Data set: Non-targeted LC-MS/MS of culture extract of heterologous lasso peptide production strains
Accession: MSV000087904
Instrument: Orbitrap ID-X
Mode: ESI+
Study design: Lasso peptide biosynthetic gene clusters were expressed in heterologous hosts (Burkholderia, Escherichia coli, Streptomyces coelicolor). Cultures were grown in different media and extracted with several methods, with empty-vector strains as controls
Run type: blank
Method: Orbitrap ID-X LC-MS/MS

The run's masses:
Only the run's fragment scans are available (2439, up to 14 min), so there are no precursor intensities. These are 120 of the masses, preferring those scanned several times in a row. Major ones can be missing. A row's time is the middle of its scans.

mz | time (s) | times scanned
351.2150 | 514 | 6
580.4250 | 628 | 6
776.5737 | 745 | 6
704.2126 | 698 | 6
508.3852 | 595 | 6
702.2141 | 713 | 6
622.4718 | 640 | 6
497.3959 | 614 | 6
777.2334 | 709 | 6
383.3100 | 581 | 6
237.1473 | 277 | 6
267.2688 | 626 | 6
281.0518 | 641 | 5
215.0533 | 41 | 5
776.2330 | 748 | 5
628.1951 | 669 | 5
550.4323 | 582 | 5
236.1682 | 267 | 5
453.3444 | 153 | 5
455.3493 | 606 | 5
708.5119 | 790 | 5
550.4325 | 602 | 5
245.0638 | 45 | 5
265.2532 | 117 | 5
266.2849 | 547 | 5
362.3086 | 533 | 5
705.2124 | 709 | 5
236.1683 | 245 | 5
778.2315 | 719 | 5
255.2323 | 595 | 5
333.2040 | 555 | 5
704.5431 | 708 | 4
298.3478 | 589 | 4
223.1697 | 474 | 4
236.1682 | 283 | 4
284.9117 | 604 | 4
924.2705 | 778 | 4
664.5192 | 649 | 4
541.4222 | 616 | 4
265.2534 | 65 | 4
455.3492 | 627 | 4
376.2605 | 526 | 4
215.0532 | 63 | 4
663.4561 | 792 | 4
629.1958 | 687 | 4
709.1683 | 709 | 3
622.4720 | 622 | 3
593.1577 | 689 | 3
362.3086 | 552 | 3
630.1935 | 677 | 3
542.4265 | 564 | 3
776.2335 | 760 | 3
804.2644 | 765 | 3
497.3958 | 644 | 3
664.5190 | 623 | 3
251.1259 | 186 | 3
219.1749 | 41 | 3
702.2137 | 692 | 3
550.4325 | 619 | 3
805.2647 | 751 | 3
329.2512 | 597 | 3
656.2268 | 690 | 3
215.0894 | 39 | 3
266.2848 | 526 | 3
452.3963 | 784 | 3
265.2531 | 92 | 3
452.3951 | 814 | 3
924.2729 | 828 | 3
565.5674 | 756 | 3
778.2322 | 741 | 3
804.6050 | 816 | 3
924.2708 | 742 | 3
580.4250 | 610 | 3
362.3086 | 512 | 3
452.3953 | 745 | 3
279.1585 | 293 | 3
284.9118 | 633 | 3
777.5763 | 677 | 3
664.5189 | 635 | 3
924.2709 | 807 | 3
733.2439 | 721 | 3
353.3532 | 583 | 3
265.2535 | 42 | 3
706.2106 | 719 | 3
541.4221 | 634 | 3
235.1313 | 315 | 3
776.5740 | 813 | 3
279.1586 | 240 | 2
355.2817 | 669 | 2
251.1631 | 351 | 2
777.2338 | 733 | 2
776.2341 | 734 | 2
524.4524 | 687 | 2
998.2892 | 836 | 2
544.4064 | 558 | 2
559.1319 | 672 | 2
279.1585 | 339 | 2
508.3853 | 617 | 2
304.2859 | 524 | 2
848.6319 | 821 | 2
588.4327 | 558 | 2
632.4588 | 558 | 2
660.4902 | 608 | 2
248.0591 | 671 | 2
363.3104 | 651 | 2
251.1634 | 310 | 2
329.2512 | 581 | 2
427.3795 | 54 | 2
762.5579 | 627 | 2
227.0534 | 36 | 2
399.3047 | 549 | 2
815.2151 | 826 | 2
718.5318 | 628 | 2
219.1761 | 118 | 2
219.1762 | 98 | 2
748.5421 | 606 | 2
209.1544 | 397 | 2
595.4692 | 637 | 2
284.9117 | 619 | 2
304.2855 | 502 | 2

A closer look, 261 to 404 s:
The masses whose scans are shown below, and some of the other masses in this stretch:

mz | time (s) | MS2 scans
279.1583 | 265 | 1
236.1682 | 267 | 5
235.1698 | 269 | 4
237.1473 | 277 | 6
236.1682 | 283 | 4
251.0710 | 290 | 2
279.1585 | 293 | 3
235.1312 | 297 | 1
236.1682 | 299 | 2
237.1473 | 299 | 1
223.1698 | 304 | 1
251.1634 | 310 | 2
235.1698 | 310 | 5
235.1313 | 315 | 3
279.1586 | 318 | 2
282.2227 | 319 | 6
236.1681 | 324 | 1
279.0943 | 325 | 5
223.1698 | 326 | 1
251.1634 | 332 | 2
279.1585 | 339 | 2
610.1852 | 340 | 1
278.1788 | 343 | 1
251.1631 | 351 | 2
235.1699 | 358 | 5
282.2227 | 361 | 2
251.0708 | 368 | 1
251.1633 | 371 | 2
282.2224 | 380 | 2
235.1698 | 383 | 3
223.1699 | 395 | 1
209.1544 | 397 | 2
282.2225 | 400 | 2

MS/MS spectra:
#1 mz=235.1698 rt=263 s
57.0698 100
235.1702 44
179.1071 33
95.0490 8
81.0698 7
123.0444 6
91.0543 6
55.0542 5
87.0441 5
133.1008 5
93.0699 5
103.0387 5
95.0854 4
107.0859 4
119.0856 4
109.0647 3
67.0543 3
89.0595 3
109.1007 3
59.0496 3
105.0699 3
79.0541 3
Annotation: [M+H]+ of C15H22O2; best candidate, uncertain: 3,5-Ditert-butyl-4-hydroxybenzaldehyde, CC(C)(C)c1cc(C=O)cc(C(C)(C)C)c1O.
Fragment ions:
- 235.1702: precursor
- 179.1071: C11H15O2+ (loss of C4H8)
- 123.0444: C7H7O2+
- 95.0854: C7H11+
- 95.0490: C6H7O+
- 93.0699: C7H9+
- 91.0543: C7H7+
- 87.0441: C4H7O2+
- 81.0698: C6H9+
- 57.0698: C4H9+
- 55.0542: C4H7+
Possible structures for C15H22O2 [M+H]+ (probability):
- 3,5-Ditert-butyl-4-hydroxybenzaldehyde, CC(C)(C)c1cc(C=O)cc(C(C)(C)C)c1O (52%)
- 3,5-Di-tert-butylsalicylaldehyde, CC(C)(C)c1cc(C=O)c(O)c(C(C)(C)C)c1 (12%)
- something else (36%)

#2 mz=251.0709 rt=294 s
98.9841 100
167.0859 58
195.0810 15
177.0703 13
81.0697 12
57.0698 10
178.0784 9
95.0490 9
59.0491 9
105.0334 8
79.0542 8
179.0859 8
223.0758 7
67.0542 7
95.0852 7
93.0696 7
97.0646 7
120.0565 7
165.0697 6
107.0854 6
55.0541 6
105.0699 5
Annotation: C16H11O3+; most likely C16H10O3 as [M+H]+. No structure assigned. Some main peaks are unassigned, so the spectrum may be mixed.

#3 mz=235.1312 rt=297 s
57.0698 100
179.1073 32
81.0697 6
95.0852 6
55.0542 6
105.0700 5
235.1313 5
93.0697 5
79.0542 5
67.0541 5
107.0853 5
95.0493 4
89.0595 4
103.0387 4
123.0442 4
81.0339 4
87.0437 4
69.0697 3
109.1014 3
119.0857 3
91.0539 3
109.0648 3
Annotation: Composition C12H20NaO3+; not identified further.
Fragment ions:
- 235.1313: precursor
- 179.1073: C11H15O2+
- 123.0442: C7H7O2+
- 107.0853: C8H11+
- 105.0700: C8H9+
- 103.0387: C4H7O3+
- 95.0852: C7H11+
- 95.0493: C6H7O+
- 93.0697: C7H9+
- 81.0697: C6H9+
- 81.0339: C5H5O+
- 79.0542: C6H7+
- 67.0541: C5H7+
- 57.0698: C4H9+
- 55.0542: C4H7+
Possible structures for C12H20O3 [M+Na]+ (probability):
- Dihydrojasmonic Acid, CCCCCC1C(=O)CCC1CC(=O)O (28%)
- something else (72%)

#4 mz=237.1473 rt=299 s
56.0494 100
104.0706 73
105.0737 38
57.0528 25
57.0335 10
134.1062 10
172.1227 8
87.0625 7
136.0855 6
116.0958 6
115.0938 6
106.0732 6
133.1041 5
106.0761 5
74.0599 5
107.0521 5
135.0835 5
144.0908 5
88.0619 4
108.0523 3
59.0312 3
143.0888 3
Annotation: Tentative composition C14H21O3+. This scan alone may not settle the call. Some main peaks are unassigned, so the spectrum may be mixed.

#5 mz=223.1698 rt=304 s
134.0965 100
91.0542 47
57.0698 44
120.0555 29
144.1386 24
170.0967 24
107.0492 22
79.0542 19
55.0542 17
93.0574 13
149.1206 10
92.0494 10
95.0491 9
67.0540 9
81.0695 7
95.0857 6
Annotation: C14H23O2+; most likely C14H22O2 as [M+H]+. No structure assigned.

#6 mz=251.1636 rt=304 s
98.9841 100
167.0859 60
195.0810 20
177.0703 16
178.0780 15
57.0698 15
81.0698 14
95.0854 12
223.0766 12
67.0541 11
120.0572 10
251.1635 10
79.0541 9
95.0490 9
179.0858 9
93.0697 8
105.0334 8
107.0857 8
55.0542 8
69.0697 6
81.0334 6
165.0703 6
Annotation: Low-mass fragments fit 107.0857 C8H11+, 95.0854 C7H11+, 93.0697 C7H9+, 81.0698 C6H9+, 79.0541 C6H7+, 69.0697 C5H9+, 67.0541 C5H7+, 57.0698 C4H9+, 55.0542 C4H7+. No confident formula. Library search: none.

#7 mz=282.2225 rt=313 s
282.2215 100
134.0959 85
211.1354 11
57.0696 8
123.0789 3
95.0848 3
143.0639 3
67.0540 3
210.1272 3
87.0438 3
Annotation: [M+H]+ of C20H27N; best candidate, uncertain: N-phenyl-4-(2,4,4-trimethylpentan-2-yl)aniline, CC(C)(C)CC(C)(C)c1ccc(Nc2ccccc2)cc1. Class: Benzene and substituted derivatives.
Fragment ions:
- 282.2215: precursor
- 211.1354: C15H17N+•
- 134.0959: C9H12N+
- 57.0696: C4H9+
Possible structures for C20H27N [M+H]+ (probability):
- N-phenyl-4-(2,4,4-trimethylpentan-2-yl)aniline, CC(C)(C)CC(C)(C)c1ccc(Nc2ccccc2)cc1 (55%)
- DBDPA, CC(C)(C)c1ccc(Nc2ccc(C(C)(C)C)cc2)cc1 (10%)
- 4-(2-methylheptan-2-yl)-N-phenylaniline, CCCCCC(C)(C)c1ccc(Nc2ccccc2)cc1 (6%)
- something else (29%)

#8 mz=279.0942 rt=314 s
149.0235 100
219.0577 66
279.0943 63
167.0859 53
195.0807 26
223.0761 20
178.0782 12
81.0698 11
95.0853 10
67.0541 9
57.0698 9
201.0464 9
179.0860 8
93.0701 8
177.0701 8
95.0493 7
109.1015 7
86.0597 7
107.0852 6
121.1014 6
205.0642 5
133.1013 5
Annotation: Composition C18H16OP+; not identified further. This scan alone may not settle the call.

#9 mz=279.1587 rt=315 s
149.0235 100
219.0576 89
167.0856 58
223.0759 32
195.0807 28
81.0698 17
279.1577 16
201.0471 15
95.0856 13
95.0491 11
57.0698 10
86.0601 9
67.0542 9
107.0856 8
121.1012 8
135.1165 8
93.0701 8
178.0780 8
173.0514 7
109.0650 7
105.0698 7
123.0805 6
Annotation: C16H23O4+; most likely C16H22O4 as [M+H]+. No structure assigned. Class: Benzene and substituted derivatives.
Fragment ions:
- 279.1577: precursor
- 195.0807: C14H11O+
- 167.0856: C13H11+
- 149.0235: C8H5O3+
- 135.1165: C10H15+
- 123.0805: C8H11O+
- 121.1012: C9H13+
- 109.0650: C7H9O+
- 107.0856: C8H11+
- 105.0698: C8H9+
- 95.0856: C7H11+
- 95.0491: C6H7O+
- 93.0701: C7H9+
- 81.0698: C6H9+
- 67.0542: C5H7+
- 57.0698: C4H9+
Possible structures for C16H22O4 [M+H]+ (probability):
- Diisobutyl phthalate, CC(C)COC(=O)c1ccccc1C(=O)OCC(C)C (20%)
- Di-tert-butyl phthalate, CC(C)(C)OC(=O)c1ccccc1C(=O)OC(C)(C)C (8%)
- Dibutyl phthalate, CCCCOC(=O)c1ccccc1C(=O)OCCCC (5%)
- di-sec-butyl phthalate, CCC(C)OC(=O)c1ccccc1C(=O)OC(C)CC (5%)
- something else (62%)

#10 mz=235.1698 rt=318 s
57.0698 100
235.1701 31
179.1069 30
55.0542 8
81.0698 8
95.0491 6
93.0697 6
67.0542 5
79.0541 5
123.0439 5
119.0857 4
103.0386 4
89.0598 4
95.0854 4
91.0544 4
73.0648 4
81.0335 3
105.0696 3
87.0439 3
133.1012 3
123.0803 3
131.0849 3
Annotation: [M+H]+ of C15H22O2; best candidate, uncertain: 3,5-Ditert-butyl-4-hydroxybenzaldehyde, CC(C)(C)c1cc(C=O)cc(C(C)(C)C)c1O.
Fragment ions:
- 235.1701: precursor
- 179.1069: C11H15O2+ (loss of C4H8)
- 123.0439: C7H7O2+
- 119.0857: C9H11+
- 95.0854: C7H11+
- 95.0491: C6H7O+
- 93.0697: C7H9+
- 81.0698: C6H9+
- 79.0541: C6H7+
- 67.0542: C5H7+
- 57.0698: C4H9+
- 55.0542: C4H7+
Possible structures for C15H22O2 [M+H]+ (probability):
- 3,5-Ditert-butyl-4-hydroxybenzaldehyde, CC(C)(C)c1cc(C=O)cc(C(C)(C)C)c1O (51%)
- 3,5-Di-tert-butylsalicylaldehyde, CC(C)(C)c1cc(C=O)c(O)c(C(C)(C)C)c1 (12%)
- something else (37%)

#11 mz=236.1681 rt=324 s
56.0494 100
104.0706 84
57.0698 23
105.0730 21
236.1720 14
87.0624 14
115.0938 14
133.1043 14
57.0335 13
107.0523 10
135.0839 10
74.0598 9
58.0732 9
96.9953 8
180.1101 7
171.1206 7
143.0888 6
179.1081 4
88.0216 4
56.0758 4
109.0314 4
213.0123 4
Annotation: Low-mass fragments fit 104.0706 C4H10NO2+, 74.0598 C3H8NO+, 57.0698 C4H9+. Tentative formulas, best first: C11H26NO2S+, score 0.45. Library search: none.

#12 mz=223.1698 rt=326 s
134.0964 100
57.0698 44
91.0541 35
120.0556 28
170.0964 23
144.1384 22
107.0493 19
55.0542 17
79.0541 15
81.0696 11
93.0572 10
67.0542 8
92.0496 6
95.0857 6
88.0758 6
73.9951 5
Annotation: C14H23O2+; most likely C14H22O2 as [M+H]+. No structure assigned.

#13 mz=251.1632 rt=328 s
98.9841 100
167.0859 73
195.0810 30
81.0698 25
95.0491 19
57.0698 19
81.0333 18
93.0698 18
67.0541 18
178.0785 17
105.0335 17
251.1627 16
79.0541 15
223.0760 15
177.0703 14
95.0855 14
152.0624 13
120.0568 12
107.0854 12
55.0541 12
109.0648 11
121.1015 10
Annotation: Low-mass fragments fit 121.1015 C9H13+, 107.0854 C8H11+, 95.0855 C7H11+, 93.0698 C7H9+, 81.0698 C6H9+, 79.0541 C6H7+, 67.0541 C5H7+, 57.0698 C4H9+, 55.0541 C4H7+. No confident formula. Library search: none.

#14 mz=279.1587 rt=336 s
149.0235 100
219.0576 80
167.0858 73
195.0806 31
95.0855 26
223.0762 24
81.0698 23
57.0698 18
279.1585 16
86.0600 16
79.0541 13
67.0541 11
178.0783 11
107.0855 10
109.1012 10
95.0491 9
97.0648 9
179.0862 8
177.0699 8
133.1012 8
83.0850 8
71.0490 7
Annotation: Tentative composition C16H23O4+.
Fragment ions:
- 279.1585: precursor
- 195.0806: C14H11O+
- 179.0862: C14H11+
- 178.0783: C14H10+•
- 177.0699: C14H9+
- 167.0858: C13H11+
- 149.0235: C8H5O3+
- 109.1012: C8H13+
- 107.0855: C8H11+
- 97.0648: C6H9O+
- 95.0855: C7H11+
- 95.0491: C6H7O+
- 83.0850: C6H11+
- 81.0698: C6H9+
- 79.0541: C6H7+
- 71.0490: C4H7O+
- 67.0541: C5H7+
- 57.0698: C4H9+
Possible structures for C16H22O4 [M+H]+ (probability):
- Diisobutyl phthalate, CC(C)COC(=O)c1ccccc1C(=O)OCC(C)C (10%)
- Dibutyl phthalate, CCCCOC(=O)c1ccccc1C(=O)OCCCC (9%)
- Octyl hydrogen phthalate, CCCCCCCCOC(=O)c1ccccc1C(=O)O (6%)
- something else (75%)

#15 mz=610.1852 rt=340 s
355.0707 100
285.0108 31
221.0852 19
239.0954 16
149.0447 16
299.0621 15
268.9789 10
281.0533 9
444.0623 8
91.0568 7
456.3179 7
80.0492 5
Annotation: Reads as siloxane background ion.

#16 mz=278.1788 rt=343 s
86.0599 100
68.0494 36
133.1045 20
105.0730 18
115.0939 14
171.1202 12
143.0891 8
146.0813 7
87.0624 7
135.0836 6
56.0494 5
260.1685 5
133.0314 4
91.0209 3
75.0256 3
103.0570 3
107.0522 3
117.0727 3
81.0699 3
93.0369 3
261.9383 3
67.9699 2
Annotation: Tentative formulas, best first: C13H28NO3S+, score 0.86. If right, neutral C13H27NO3S, [M+H]+. Assuming C13H28NO3S+: fragment formulas: 260.1685 C13H26NO2S+, 171.1202 C10H19S+, 146.0813 C6H12NO3+, 143.0891 C8H15S+, 135.0836 C6H15OS+, 105.0730 C5H13S+, 86.0599 C4H8NO+, 68.0494 C4H6N+, 56.0494 C3H6N+. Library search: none.

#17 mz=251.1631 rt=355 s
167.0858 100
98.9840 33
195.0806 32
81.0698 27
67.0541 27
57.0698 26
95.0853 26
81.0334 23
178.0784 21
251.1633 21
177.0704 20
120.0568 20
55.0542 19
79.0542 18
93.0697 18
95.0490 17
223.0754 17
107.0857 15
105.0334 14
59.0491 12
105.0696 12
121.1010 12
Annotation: Tentative composition C15H23O3+. This scan alone may not settle the call.
Fragment ions:
- 251.1633: precursor
- 167.0858: C13H11+
- 121.1010: C9H13+
- 120.0568: C8H8O+•
- 107.0857: C8H11+
- 105.0696: C8H9+
- 105.0334: C7H5O+
- 95.0853: C7H11+
- 95.0490: C6H7O+
- 93.0697: C7H9+
- 81.0698: C6H9+
- 81.0334: C5H5O+
- 79.0542: C6H7+
- 67.0541: C5H7+
- 59.0491: C3H7O+
- 57.0698: C4H9+
- 55.0542: C4H7+

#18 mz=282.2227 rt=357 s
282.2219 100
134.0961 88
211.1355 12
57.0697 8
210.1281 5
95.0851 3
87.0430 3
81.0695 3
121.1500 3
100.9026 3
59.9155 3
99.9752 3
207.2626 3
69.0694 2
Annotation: [M+H]+ of C20H27N; best candidate, uncertain: N-phenyl-4-(2,4,4-trimethylpentan-2-yl)aniline, CC(C)(C)CC(C)(C)c1ccc(Nc2ccccc2)cc1.
Fragment ions:
- 282.2219: precursor
- 211.1355: C15H17N+•
- 210.1281: C15H16N+ (loss of C5H12)
- 134.0961: C9H12N+
- 57.0697: C4H9+
Possible structures for C20H27N [M+H]+ (probability):
- N-phenyl-4-(2,4,4-trimethylpentan-2-yl)aniline, CC(C)(C)CC(C)(C)c1ccc(Nc2ccccc2)cc1 (55%)
- DBDPA, CC(C)(C)c1ccc(Nc2ccc(C(C)(C)C)cc2)cc1 (10%)
- 4-(2-methylheptan-2-yl)-N-phenylaniline, CCCCCC(C)(C)c1ccc(Nc2ccccc2)cc1 (6%)
- something else (29%)

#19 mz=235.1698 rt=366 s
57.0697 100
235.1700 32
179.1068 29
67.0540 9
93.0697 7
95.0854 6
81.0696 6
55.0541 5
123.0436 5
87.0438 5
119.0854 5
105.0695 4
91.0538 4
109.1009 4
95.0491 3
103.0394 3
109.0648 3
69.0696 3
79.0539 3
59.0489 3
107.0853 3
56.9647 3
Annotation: [M+H]+ of C15H22O2; best candidate, uncertain: 3,5-Ditert-butyl-4-hydroxybenzaldehyde, CC(C)(C)c1cc(C=O)cc(C(C)(C)C)c1O.
Fragment ions:
- 235.1700: precursor
- 179.1068: C11H15O2+ (loss of C4H8)
- 123.0436: C7H7O2+
- 119.0854: C9H11+
- 95.0854: C7H11+
- 93.0697: C7H9+
- 87.0438: C4H7O2+
- 81.0696: C6H9+
- 67.0540: C5H7+
- 57.0697: C4H9+
- 55.0541: C4H7+
Possible structures for C15H22O2 [M+H]+ (probability):
- 3,5-Ditert-butyl-4-hydroxybenzaldehyde, CC(C)(C)c1cc(C=O)cc(C(C)(C)C)c1O (52%)
- 3,5-Di-tert-butylsalicylaldehyde, CC(C)(C)c1cc(C=O)c(O)c(C(C)(C)C)c1 (12%)
- something else (36%)

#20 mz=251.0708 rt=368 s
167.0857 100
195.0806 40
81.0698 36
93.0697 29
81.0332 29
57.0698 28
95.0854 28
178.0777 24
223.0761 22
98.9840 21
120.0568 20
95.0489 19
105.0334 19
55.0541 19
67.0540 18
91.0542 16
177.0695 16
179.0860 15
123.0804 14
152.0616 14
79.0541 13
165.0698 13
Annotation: Tentative composition C16H11O3+.

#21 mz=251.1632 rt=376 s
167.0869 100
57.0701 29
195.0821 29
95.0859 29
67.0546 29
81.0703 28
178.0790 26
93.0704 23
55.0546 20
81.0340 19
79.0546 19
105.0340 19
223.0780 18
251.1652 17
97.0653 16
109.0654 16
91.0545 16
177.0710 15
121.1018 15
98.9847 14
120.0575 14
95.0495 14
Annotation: Low-mass fragments fit 121.1018 C9H13+, 109.0654 C7H9O+, 97.0653 C6H9O+, 95.0859 C7H11+, 95.0495 C6H7O+, 93.0704 C7H9+, 91.0545 C7H7+, 81.0703 C6H9+, 81.0340 C5H5O+, 79.0546 C6H7+, 67.0546 C5H7+, 57.0701 C4H9+, 55.0546 C4H7+. Possible markers: 91.0545 (benzyl or tropylium). No confident formula. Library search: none.

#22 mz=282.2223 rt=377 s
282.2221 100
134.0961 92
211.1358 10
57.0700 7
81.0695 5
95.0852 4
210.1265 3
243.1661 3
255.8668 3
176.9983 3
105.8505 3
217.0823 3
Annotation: [M+H]+ of C20H27N; best candidate, uncertain: N-phenyl-4-(2,4,4-trimethylpentan-2-yl)aniline, CC(C)(C)CC(C)(C)c1ccc(Nc2ccccc2)cc1.
Fragment ions:
- 282.2221: precursor
- 211.1358: C15H17N+•
- 134.0961: C9H12N+
- 95.0852: C7H11+
- 81.0695: C6H9+
- 57.0700: C4H9+
Possible structures for C20H27N [M+H]+ (probability):
- N-phenyl-4-(2,4,4-trimethylpentan-2-yl)aniline, CC(C)(C)CC(C)(C)c1ccc(Nc2ccccc2)cc1 (55%)
- DBDPA, CC(C)(C)c1ccc(Nc2ccc(C(C)(C)C)cc2)cc1 (10%)
- 4-(2-methylheptan-2-yl)-N-phenylaniline, CCCCCC(C)(C)c1ccc(Nc2ccccc2)cc1 (6%)
- something else (29%)

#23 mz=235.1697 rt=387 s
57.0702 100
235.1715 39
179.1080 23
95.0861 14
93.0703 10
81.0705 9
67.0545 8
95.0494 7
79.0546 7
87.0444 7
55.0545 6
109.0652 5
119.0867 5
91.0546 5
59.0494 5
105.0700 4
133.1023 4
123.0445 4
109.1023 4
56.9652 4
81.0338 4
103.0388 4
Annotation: [M+H]+ of C15H22O2; best candidate, uncertain: 3,5-Ditert-butyl-4-hydroxybenzaldehyde, CC(C)(C)c1cc(C=O)cc(C(C)(C)C)c1O.
Fragment ions:
- 235.1715: precursor
- 109.0652: C7H9O+
- 105.0700: C8H9+
- 95.0861: C7H11+
- 95.0494: C6H7O+
- 93.0703: C7H9+
- 91.0546: C7H7+
- 87.0444: C4H7O2+
- 81.0705: C6H9+
- 79.0546: C6H7+
- 67.0545: C5H7+
- 59.0494: C3H7O+
- 57.0702: C4H9+
- 55.0545: C4H7+
Possible structures for C15H22O2 [M+H]+ (probability):
- 3,5-Ditert-butyl-4-hydroxybenzaldehyde, CC(C)(C)c1cc(C=O)cc(C(C)(C)C)c1O (52%)
- 3,5-Di-tert-butylsalicylaldehyde, CC(C)(C)c1cc(C=O)c(O)c(C(C)(C)C)c1 (12%)
- something else (36%)

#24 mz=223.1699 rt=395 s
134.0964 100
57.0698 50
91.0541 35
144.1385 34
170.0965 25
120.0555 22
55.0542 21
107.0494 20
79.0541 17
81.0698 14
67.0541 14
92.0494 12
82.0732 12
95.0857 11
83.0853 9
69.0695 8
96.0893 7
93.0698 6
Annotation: C14H23O2+; most likely C14H22O2 as [M+H]+. No structure assigned.

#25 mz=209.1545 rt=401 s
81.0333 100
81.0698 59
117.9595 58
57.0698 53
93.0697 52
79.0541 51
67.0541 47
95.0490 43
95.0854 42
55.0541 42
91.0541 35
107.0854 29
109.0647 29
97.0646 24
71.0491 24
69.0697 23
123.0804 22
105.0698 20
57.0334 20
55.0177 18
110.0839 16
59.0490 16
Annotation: C13H21O2+; most likely C13H20O2 as [M+H]+. No structure assigned.
Fragment ions:
- 123.0804: C8H11O+ (loss of C5H10O)
- 109.0647: C7H9O+
- 107.0854: C8H11+
- 105.0698: C8H9+
- 97.0646: C6H9O+
- 95.0854: C7H11+
- 95.0490: C6H7O+
- 93.0697: C7H9+
- 91.0541: C7H7+
- 81.0698: C6H9+
- 81.0333: C5H5O+
- 79.0541: C6H7+
- 71.0491: C4H7O+
- 69.0697: C5H9+
- 67.0541: C5H7+
- 59.0490: C3H7O+
- 57.0698: C4H9+
- 57.0334: C3H5O+
- 55.0541: C4H7+
- 55.0177: C3H3O+

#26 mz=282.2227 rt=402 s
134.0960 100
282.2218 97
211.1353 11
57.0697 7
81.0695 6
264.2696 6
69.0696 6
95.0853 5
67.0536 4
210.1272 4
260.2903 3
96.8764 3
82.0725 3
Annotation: Composition C20H28N+; not identified further.
Fragment ions:
- 282.2218: precursor
- 211.1353: C15H17N+•
- 134.0960: C9H12N+
- 95.0853: C7H11+
- 81.0695: C6H9+
- 69.0696: C5H9+
- 57.0697: C4H9+
Possible structures for C20H27N [M+H]+ (probability):
- DBDPA, CC(C)(C)c1ccc(Nc2ccc(C(C)(C)C)cc2)cc1 (8%)
- N-phenyl-4-(2,4,4-trimethylpentan-2-yl)aniline, CC(C)(C)CC(C)(C)c1ccc(Nc2ccccc2)cc1 (5%)
- something else (87%)

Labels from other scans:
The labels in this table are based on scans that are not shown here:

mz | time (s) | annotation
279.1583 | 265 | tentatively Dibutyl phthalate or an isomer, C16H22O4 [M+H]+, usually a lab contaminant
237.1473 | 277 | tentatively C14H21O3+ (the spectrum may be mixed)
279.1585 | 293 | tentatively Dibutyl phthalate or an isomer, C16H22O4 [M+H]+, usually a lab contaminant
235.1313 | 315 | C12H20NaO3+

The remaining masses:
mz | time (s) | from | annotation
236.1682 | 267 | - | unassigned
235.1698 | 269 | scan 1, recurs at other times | tentatively 3,5-Ditert-butyl-4-hydroxybenzaldehyde, C15H22O2 [M+H]+, usually a lab contaminant (perhaps background, or a peak's tail)
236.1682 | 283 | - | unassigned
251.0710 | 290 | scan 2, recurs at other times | probably C16H10O3 [M+H]+ (the spectrum may be mixed) (perhaps background, or a peak's tail)
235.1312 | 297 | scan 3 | C12H20NaO3+
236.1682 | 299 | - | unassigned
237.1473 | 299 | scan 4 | tentatively C14H21O3+ (the spectrum may be mixed)
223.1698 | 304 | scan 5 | probably C14H22O2 [M+H]+
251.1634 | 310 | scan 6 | unassigned
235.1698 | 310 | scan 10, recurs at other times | tentatively 3,5-Ditert-butyl-4-hydroxybenzaldehyde, C15H22O2 [M+H]+, usually a lab contaminant (perhaps background, or a peak's tail)
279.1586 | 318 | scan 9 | probably C16H22O4 [M+H]+
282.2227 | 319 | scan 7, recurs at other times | tentatively N-phenyl-4-(2,4,4-trimethylpentan-2-yl)aniline, C20H27N [M+H]+, usually a lab contaminant (perhaps background, or a peak's tail)
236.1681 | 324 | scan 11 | unassigned
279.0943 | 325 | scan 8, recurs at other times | probably C18H16OP+ (perhaps background, or a peak's tail)
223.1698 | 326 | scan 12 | probably C14H22O2 [M+H]+
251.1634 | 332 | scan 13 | unassigned
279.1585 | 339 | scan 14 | tentatively C16H23O4+
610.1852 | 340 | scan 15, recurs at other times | probably a siloxane background ion (perhaps background, or a peak's tail)
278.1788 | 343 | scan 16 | unassigned
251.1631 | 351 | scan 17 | tentatively C15H23O3+
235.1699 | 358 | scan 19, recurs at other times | tentatively 3,5-Ditert-butyl-4-hydroxybenzaldehyde, C15H22O2 [M+H]+, usually a lab contaminant (perhaps background, or a peak's tail)
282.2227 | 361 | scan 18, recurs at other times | tentatively N-phenyl-4-(2,4,4-trimethylpentan-2-yl)aniline, C20H27N [M+H]+, usually a lab contaminant (perhaps background, or a peak's tail)
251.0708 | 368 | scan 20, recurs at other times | tentatively C16H11O3+ (perhaps background, or a peak's tail)
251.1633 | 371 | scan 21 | unassigned
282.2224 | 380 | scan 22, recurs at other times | tentatively N-phenyl-4-(2,4,4-trimethylpentan-2-yl)aniline, C20H27N [M+H]+, usually a lab contaminant (perhaps background, or a peak's tail)
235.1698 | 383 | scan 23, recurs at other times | tentatively 3,5-Ditert-butyl-4-hydroxybenzaldehyde, C15H22O2 [M+H]+, usually a lab contaminant (perhaps background, or a peak's tail)
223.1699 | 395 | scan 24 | probably C14H22O2 [M+H]+
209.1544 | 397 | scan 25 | probably C13H20O2 [M+H]+
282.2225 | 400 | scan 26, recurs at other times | C20H28N+ (perhaps background, or a peak's tail)